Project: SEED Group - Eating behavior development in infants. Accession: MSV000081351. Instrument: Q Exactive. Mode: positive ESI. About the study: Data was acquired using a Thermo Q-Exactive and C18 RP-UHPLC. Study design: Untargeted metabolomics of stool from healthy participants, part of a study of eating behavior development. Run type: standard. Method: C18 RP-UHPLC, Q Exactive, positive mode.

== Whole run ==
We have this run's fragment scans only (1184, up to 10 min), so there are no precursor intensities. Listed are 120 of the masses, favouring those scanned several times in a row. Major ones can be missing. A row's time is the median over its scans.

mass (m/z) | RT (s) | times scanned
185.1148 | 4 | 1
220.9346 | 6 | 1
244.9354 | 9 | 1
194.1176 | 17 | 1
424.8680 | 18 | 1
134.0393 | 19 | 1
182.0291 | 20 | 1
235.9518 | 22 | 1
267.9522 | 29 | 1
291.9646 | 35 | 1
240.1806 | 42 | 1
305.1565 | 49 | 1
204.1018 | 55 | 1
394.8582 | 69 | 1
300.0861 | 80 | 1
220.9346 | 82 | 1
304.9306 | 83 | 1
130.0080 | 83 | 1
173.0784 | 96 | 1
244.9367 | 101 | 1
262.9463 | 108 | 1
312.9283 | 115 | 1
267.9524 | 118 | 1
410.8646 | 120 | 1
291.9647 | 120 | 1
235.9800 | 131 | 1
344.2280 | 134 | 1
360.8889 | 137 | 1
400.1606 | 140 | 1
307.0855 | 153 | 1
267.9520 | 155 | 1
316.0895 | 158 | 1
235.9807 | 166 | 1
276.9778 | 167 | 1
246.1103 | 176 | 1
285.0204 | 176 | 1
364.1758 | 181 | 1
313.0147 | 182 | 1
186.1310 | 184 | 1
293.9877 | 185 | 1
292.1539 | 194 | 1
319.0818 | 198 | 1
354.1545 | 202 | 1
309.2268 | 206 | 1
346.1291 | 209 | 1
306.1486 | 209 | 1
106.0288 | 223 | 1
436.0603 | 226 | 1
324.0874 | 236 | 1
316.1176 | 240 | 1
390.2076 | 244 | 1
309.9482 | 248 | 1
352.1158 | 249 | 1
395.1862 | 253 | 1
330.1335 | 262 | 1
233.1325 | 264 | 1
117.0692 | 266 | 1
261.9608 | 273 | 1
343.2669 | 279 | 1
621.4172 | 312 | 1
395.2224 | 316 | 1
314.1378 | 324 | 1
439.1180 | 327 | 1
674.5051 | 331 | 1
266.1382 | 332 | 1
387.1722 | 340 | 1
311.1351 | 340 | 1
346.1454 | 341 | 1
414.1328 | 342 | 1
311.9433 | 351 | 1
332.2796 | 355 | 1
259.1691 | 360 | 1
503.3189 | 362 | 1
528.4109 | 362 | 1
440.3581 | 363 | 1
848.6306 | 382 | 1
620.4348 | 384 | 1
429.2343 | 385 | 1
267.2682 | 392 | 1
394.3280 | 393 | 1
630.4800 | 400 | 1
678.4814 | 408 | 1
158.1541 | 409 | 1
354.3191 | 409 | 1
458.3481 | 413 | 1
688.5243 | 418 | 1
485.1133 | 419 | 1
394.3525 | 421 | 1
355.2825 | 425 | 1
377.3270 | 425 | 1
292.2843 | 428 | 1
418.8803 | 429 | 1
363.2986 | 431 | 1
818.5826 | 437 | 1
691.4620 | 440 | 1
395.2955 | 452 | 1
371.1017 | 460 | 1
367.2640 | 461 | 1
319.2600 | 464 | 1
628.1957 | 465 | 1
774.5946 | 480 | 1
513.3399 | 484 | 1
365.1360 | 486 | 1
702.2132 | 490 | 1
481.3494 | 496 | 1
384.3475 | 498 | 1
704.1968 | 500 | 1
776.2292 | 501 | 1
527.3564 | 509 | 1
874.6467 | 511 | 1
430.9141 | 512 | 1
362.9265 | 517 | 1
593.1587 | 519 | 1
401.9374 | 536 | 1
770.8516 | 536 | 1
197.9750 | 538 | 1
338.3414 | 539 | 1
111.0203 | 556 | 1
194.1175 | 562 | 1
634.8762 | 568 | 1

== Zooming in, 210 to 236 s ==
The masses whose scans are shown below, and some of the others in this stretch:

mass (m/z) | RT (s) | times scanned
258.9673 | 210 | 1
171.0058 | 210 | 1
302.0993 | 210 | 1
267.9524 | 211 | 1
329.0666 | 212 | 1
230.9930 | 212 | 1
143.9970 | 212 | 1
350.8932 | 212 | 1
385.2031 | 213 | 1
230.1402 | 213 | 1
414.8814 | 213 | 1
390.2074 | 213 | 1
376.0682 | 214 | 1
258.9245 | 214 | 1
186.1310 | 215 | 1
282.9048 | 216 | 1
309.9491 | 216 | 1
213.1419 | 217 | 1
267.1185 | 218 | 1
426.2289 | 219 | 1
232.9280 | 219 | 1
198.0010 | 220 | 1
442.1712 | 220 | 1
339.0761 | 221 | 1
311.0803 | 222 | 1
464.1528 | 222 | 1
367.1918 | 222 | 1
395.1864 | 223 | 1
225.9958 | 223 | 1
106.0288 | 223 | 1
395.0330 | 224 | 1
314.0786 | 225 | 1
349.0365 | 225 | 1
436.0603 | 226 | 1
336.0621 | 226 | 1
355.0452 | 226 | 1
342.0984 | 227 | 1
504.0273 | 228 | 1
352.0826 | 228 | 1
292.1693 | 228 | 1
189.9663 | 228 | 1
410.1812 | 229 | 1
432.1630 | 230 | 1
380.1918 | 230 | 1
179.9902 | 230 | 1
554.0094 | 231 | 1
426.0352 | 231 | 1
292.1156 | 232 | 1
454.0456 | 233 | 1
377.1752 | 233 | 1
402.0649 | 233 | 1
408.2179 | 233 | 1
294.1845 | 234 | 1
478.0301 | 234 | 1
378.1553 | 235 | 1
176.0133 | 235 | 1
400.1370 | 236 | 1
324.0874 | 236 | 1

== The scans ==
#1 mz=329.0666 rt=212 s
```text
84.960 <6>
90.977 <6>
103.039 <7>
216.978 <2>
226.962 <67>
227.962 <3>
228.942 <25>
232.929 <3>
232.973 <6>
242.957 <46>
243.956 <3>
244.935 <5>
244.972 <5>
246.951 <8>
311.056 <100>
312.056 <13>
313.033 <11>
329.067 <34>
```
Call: Likely inorganic or metal-containing ion. Confidence 0.80.

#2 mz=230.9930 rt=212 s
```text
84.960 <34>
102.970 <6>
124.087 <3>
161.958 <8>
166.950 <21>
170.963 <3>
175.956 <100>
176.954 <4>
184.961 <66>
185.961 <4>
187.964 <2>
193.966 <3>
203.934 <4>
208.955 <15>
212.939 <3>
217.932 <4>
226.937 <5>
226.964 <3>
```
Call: Likely inorganic or metal-containing ion. Confidence 0.80.

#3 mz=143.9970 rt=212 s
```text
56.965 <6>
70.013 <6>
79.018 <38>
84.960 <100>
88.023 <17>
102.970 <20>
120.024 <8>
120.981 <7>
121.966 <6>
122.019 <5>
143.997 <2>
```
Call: Likely inorganic or metal-containing ion. This scan alone may not settle the call. Confidence 0.77.

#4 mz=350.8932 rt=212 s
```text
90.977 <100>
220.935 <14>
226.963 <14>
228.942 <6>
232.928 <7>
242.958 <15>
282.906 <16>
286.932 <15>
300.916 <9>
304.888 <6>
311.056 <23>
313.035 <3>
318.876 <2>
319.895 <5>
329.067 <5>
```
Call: Likely inorganic or metal-containing ion. This scan alone may not settle the call. Confidence 0.75.

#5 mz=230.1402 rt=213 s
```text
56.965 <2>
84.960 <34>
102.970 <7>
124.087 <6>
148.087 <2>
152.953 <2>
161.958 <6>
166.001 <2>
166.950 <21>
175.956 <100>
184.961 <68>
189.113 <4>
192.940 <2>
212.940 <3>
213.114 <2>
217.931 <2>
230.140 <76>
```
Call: Tentative composition C12H16N5+. This spectrum alone may not be enough to confirm it. Some main peaks are unassigned, so the spectrum may be mixed.

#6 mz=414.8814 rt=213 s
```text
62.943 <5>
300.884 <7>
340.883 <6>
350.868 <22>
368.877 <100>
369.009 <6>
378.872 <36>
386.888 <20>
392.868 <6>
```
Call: Tentative composition C14H9Br2O5+. Confidence 0.58.
Assigned peaks:
- 300.884 C10H7Br2O+
- 340.883 C12H7Br2O2+
- 350.868 C13H5Br2O2+
- 368.877 C13H7Br2O3+
- 386.888 C13H9Br2O4+

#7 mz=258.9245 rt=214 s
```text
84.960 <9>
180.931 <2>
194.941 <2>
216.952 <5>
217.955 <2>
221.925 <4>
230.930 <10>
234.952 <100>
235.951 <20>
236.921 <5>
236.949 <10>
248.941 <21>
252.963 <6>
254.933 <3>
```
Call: Likely inorganic or metal-containing ion. Confidence 0.80.

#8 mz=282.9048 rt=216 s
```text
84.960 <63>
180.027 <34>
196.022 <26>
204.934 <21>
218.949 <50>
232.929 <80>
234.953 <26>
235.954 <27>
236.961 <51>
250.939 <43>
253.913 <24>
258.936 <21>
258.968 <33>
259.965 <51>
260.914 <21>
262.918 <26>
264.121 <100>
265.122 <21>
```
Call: Likely inorganic or metal-containing ion. Confidence 0.80.

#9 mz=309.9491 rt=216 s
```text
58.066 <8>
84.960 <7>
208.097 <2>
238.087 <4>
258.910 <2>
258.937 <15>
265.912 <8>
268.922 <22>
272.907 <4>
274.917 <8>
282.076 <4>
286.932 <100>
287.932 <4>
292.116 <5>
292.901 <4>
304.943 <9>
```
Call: Likely inorganic or metal-containing ion. Confidence 0.80.

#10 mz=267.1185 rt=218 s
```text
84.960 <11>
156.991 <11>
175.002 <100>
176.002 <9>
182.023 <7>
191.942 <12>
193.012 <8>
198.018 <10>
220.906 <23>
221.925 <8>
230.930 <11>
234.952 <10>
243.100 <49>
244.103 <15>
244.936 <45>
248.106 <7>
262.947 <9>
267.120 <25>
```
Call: Likely calcium adduct ion: CaC9H25NO3S+. Confidence 0.54.

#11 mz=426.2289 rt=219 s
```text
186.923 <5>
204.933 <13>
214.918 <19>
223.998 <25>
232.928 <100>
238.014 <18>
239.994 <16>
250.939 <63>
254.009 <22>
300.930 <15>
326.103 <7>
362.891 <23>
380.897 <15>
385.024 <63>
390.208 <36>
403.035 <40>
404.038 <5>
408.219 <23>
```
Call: Neutral losses: H2O to 408.219, 2 H2O to 390.208.

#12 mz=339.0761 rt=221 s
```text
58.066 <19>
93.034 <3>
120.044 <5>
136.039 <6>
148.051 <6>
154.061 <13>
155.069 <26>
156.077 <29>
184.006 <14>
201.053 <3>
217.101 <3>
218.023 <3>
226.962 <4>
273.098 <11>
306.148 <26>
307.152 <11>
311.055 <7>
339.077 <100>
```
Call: [M+H]+ of C13H14N4O5S; a weak lead is COc1cc(NS(=O)(=O)c2ccc(NC=O)cc2)nc(OC)n1 or something close to it. Confidence 0.52. Class: Benzene and substituted derivatives.
Ranked candidates for C13H14N4O5S [M+H]+:
- 0.41 COc1cc(NS(=O)(=O)c2ccc(NC=O)cc2)nc(OC)n1
- 0.08 COc1cc(OC)nc(NS(=O)(=O)c2ccc(NC=O)cc2)n1 (in silico)
- 0.51 other
Assigned peaks:
- 58.066 C3H8N+
- 93.034 C6H5O+
- 120.044 C7H6NO+
- 136.039 C7H6NO2+
- 148.051 C7H6N3O+
- 154.061 C6H8N3O2+
- 156.077 C6H10N3O2+
- 184.006 C7H6NO3S+
- 218.023 C6H8N3O4S+
- 273.098 C13H13N4O3+
- 339.077 C13H15N4O5S+ precursor

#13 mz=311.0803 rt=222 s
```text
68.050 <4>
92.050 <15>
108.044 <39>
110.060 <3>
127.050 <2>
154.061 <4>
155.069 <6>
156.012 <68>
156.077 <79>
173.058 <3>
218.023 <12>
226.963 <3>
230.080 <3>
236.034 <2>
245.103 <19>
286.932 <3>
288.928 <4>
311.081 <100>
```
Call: C12H14N4O4S, seen as [M+H]+. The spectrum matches Sulfadimethoxine, COc1cc(NS(=O)(=O)c2ccc(N)cc2)nc(OC)n1 (MSI level 2). The isomer Sulfadoxine (COc1ncnc(NS(=O)(=O)c2ccc(N)cc2)c1OC) fits about as well.
Assigned peaks:
- 92.050 C6H6N+
- 108.044 C6H6NO+
- 110.060 C6H8NO+
- 127.050 C5H7N2O2+
- 154.061 C6H8N3O2+
- 156.012 C6H6NO2S+
- 156.077 C6H10N3O2+
- 218.023 C6H8N3O4S+
- 245.103 C12H13N4O2+
- 311.081 C12H15N4O4S+ precursor

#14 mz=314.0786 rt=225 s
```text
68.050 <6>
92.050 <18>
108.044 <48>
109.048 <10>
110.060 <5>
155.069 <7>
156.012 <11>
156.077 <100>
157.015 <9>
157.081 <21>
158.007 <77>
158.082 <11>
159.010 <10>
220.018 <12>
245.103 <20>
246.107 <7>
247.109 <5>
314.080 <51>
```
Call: Fragments with one fitting formula: 92.050 C6H6N+, 68.050 C4H6N+.

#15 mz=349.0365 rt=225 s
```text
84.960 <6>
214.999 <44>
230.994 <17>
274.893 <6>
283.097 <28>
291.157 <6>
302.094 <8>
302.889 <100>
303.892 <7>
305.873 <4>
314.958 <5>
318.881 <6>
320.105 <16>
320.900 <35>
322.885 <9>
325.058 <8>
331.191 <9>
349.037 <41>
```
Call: Comes out with scan 13, and together they fit one molecule, C12H14N4O4S, as [M+H]+ there and [M+K]+ here. That would make the ion C12H14KN4O4S+.

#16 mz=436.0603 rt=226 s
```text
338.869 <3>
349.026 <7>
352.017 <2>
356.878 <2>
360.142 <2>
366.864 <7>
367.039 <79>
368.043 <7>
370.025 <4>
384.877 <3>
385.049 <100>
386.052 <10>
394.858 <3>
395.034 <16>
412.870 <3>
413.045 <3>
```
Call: Candidate ion formulas, none certain: C21H14N3O6S+ 0.10.

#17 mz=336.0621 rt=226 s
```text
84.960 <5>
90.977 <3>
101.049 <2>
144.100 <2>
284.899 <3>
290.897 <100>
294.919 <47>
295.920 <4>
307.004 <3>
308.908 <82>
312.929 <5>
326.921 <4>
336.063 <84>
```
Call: Likely inorganic or metal-containing ion. Confidence 0.80.

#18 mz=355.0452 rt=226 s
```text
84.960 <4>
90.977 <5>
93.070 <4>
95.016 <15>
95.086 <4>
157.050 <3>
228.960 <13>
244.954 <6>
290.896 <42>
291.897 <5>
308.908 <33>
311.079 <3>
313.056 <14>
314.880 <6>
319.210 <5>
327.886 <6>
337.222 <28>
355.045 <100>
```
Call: Appears at about the same time as scan 13, and together they fit one molecule, C12H14N4O4S, as [M+H]+ there and [M+2Na-H]+ here. Going by this scan only: Fragments with one fitting formula: 95.086 C7H11+, 93.070 C7H9+.

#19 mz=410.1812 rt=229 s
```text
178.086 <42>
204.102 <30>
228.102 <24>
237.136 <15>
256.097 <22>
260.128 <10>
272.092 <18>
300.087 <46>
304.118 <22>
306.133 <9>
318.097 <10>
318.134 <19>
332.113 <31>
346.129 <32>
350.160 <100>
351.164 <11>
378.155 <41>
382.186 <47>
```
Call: C20H28NO8+; most likely C20H27NO8 as [M+H]+. No structure assigned. Confidence 0.85.
Assigned peaks:
- 178.086 C10H12NO2+
- 204.102 C12H14NO2+
- 228.102 C14H14NO2+
- 260.128 C15H18NO3+
- 304.118 C16H18NO5+
- 306.133 C16H20NO5+
- 318.134 C17H20NO5+
- 332.113 C17H18NO6+
- 346.129 C18H20NO6+
- 350.160 C18H24NO6+
- 378.155 C19H24NO7+
- 382.186 C19H28NO7+

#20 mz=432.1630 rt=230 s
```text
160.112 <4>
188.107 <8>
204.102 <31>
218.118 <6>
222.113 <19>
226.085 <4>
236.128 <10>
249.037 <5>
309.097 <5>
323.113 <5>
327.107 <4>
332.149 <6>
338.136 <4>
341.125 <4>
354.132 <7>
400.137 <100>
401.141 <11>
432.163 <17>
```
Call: Appears at about the same time as scan 19, and together they fit one molecule, C20H27NO8, as [M+H]+ there and [M+Na]+ here. That would make the ion C20H27NNaO8+.
Assigned peaks:
- 160.112 C11H14N+
- 188.107 C12H14NO+
- 204.102 C12H14NO2+
- 218.118 C13H16NO2+
- 222.113 C12H16NO3+
- 236.128 C13H18NO3+
- 249.037 C10H10NaO6+
- 341.125 C16H21O8+
- 400.137 C19H23NNaO7+
- 432.163 C20H27NNaO8+ precursor

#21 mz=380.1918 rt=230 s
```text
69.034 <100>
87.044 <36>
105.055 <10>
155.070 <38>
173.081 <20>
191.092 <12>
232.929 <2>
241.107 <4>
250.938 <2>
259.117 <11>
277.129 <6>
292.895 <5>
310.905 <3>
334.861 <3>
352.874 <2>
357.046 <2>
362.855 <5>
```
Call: Likely CC(O)CC(=O)OC(C)CC(=O)OC(C)CC(=O)OC(C)CC(=O)O (C16H26O9, [M+NH4]+). Confidence 0.78.
Ranked candidates for C16H26O9 [M+NH4]+:
- 0.78 CC(O)CC(=O)OC(C)CC(=O)OC(C)CC(=O)OC(C)CC(=O)O
- 0.22 other
Assigned peaks:
- 69.034 C4H5O+
- 87.044 C4H7O2+
- 105.055 C4H9O3+
- 155.070 C8H11O3+
- 173.081 C8H13O4+
- 191.092 C8H15O5+
- 259.117 C12H19O6+
- 277.129 C12H21O7+

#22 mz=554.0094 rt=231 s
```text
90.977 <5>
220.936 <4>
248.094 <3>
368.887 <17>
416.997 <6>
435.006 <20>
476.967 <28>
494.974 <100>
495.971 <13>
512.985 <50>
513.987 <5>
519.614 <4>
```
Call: Likely inorganic or metal-containing ion. Confidence 0.80.

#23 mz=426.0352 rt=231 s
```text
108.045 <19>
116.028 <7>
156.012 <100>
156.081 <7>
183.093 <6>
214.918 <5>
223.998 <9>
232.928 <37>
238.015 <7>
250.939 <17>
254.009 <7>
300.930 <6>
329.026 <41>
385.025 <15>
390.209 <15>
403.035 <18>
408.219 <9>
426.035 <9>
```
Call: Tentative composition C15H16N5O4S3+. Confidence 0.51.
Assigned peaks:
- 108.045 C6H6NO+
- 116.028 C3H6N3S+
- 156.012 C6H6NO2S+
- 156.081 C11H10N+
- 426.035 C15H16N5O4S3+ precursor

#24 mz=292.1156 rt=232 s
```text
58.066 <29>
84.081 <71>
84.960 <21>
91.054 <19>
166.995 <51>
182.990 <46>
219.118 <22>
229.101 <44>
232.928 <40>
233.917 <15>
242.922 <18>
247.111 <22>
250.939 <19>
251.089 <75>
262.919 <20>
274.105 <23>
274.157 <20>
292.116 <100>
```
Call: Tentative composition C13H19NNaO5+.

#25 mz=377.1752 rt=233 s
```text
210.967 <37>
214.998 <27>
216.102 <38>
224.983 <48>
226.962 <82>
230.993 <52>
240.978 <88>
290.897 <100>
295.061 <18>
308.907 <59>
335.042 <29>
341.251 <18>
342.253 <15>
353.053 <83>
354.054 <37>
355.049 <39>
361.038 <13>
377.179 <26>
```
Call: Tentative composition C15H30NaO9+. Another ion of the same compound would help confirm this. Some main peaks are unassigned, so the spectrum may be mixed.

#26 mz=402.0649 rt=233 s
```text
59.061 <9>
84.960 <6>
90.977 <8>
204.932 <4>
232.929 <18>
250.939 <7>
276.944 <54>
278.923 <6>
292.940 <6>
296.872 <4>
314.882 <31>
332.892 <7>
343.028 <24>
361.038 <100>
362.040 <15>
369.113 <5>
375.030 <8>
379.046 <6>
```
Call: Likely inorganic or metal-containing ion. Confidence 0.80.

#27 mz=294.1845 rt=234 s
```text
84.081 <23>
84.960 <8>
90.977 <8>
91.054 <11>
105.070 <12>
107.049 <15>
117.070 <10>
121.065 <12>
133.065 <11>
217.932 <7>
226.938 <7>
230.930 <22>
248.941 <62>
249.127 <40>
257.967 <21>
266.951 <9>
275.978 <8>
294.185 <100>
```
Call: C20H24NO+; most likely C20H23NO as [M+H]+. No structure assigned.

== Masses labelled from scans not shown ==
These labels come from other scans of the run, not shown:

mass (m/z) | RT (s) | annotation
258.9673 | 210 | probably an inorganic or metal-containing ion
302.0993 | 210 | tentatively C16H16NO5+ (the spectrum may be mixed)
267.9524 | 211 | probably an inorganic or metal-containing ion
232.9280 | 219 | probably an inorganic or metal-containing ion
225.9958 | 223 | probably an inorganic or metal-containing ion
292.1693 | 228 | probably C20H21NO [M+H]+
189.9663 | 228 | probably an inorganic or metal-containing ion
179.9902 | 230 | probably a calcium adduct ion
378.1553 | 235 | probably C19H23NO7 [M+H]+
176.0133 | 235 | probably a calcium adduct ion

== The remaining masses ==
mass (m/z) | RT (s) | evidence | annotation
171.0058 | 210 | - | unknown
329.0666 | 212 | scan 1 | probably an inorganic or metal-containing ion
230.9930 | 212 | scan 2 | probably an inorganic or metal-containing ion
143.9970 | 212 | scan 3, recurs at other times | probably an inorganic or metal-containing ion (perhaps background, or a peak's tail)
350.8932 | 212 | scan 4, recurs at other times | probably an inorganic or metal-containing ion (perhaps background, or a peak's tail)
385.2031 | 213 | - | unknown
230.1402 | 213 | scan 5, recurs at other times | tentatively C12H16N5+ (the spectrum may be mixed) (perhaps background, or a peak's tail)
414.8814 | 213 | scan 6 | tentatively C14H9Br2O5+
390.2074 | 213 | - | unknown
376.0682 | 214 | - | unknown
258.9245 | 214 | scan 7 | probably an inorganic or metal-containing ion
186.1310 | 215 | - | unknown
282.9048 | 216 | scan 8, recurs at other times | probably an inorganic or metal-containing ion (perhaps background, or a peak's tail)
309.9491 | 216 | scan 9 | probably an inorganic or metal-containing ion
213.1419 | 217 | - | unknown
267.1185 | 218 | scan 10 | probably a calcium adduct ion
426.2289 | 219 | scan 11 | unknown
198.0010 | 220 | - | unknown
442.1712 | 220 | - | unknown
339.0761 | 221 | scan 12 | tentatively COc1cc(NS(=O)(=O)c2ccc(NC=O)cc2)nc(OC)n1 or an isomer, C13H14N4O5S [M+H]+
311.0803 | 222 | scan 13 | putatively Sulfadimethoxine or an isomer, C12H14N4O4S [M+H]+, often an added standard
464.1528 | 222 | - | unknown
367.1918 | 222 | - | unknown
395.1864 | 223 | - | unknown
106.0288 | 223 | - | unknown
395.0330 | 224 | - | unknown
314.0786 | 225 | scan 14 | unknown
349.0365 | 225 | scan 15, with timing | probably [M+K]+ of the molecule that gives 311.0803 (putatively Sulfadimethoxine or an isomer), often an added standard
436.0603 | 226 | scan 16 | unknown
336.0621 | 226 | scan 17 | probably an inorganic or metal-containing ion
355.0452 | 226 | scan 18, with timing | probably [M+2Na-H]+ of the molecule that gives 311.0803 (putatively Sulfadimethoxine or an isomer), often an added standard
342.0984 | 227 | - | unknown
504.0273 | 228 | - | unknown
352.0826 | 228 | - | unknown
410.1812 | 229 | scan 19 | probably C20H27NO8 [M+H]+
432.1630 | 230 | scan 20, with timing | probably [M+Na]+ of the molecule that gives 410.1812 (C20H27NO8)
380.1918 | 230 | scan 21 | likely CC(O)CC(=O)OC(C)CC(=O)OC(C)CC(=O)OC(C)CC(=O)O, C16H26O9 [M+NH4]+
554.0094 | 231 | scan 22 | probably an inorganic or metal-containing ion
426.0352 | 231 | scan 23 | tentatively C15H16N5O4S3+
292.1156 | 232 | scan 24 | tentatively C13H19NNaO5+
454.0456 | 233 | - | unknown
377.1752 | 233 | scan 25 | tentatively C15H30NaO9+ (the spectrum may be mixed)
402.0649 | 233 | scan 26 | probably an inorganic or metal-containing ion
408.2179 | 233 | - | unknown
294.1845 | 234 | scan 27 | probably C20H23NO [M+H]+
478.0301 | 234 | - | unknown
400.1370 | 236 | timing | probably [M+Na]+ of the molecule that gives 378.1553 (C19H23NO7)
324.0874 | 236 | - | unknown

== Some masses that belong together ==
- At 222 s, 3 masses probably come from one molecule, putatively Sulfadimethoxine or an isomer (C12H14N4O4S), often an added standard: 311.0803 [M+H]+, 349.0365 [M+K]+ and 355.0452 [M+2Na-H]+.
- At 229 s, 2 masses probably come from one molecule, C20H27NO8: 410.1812 [M+H]+ and 432.1630 [M+Na]+.
- At 235 s, 2 masses probably come from one molecule, C19H23NO7: 378.1553 [M+H]+ and 400.1370 [M+Na]+.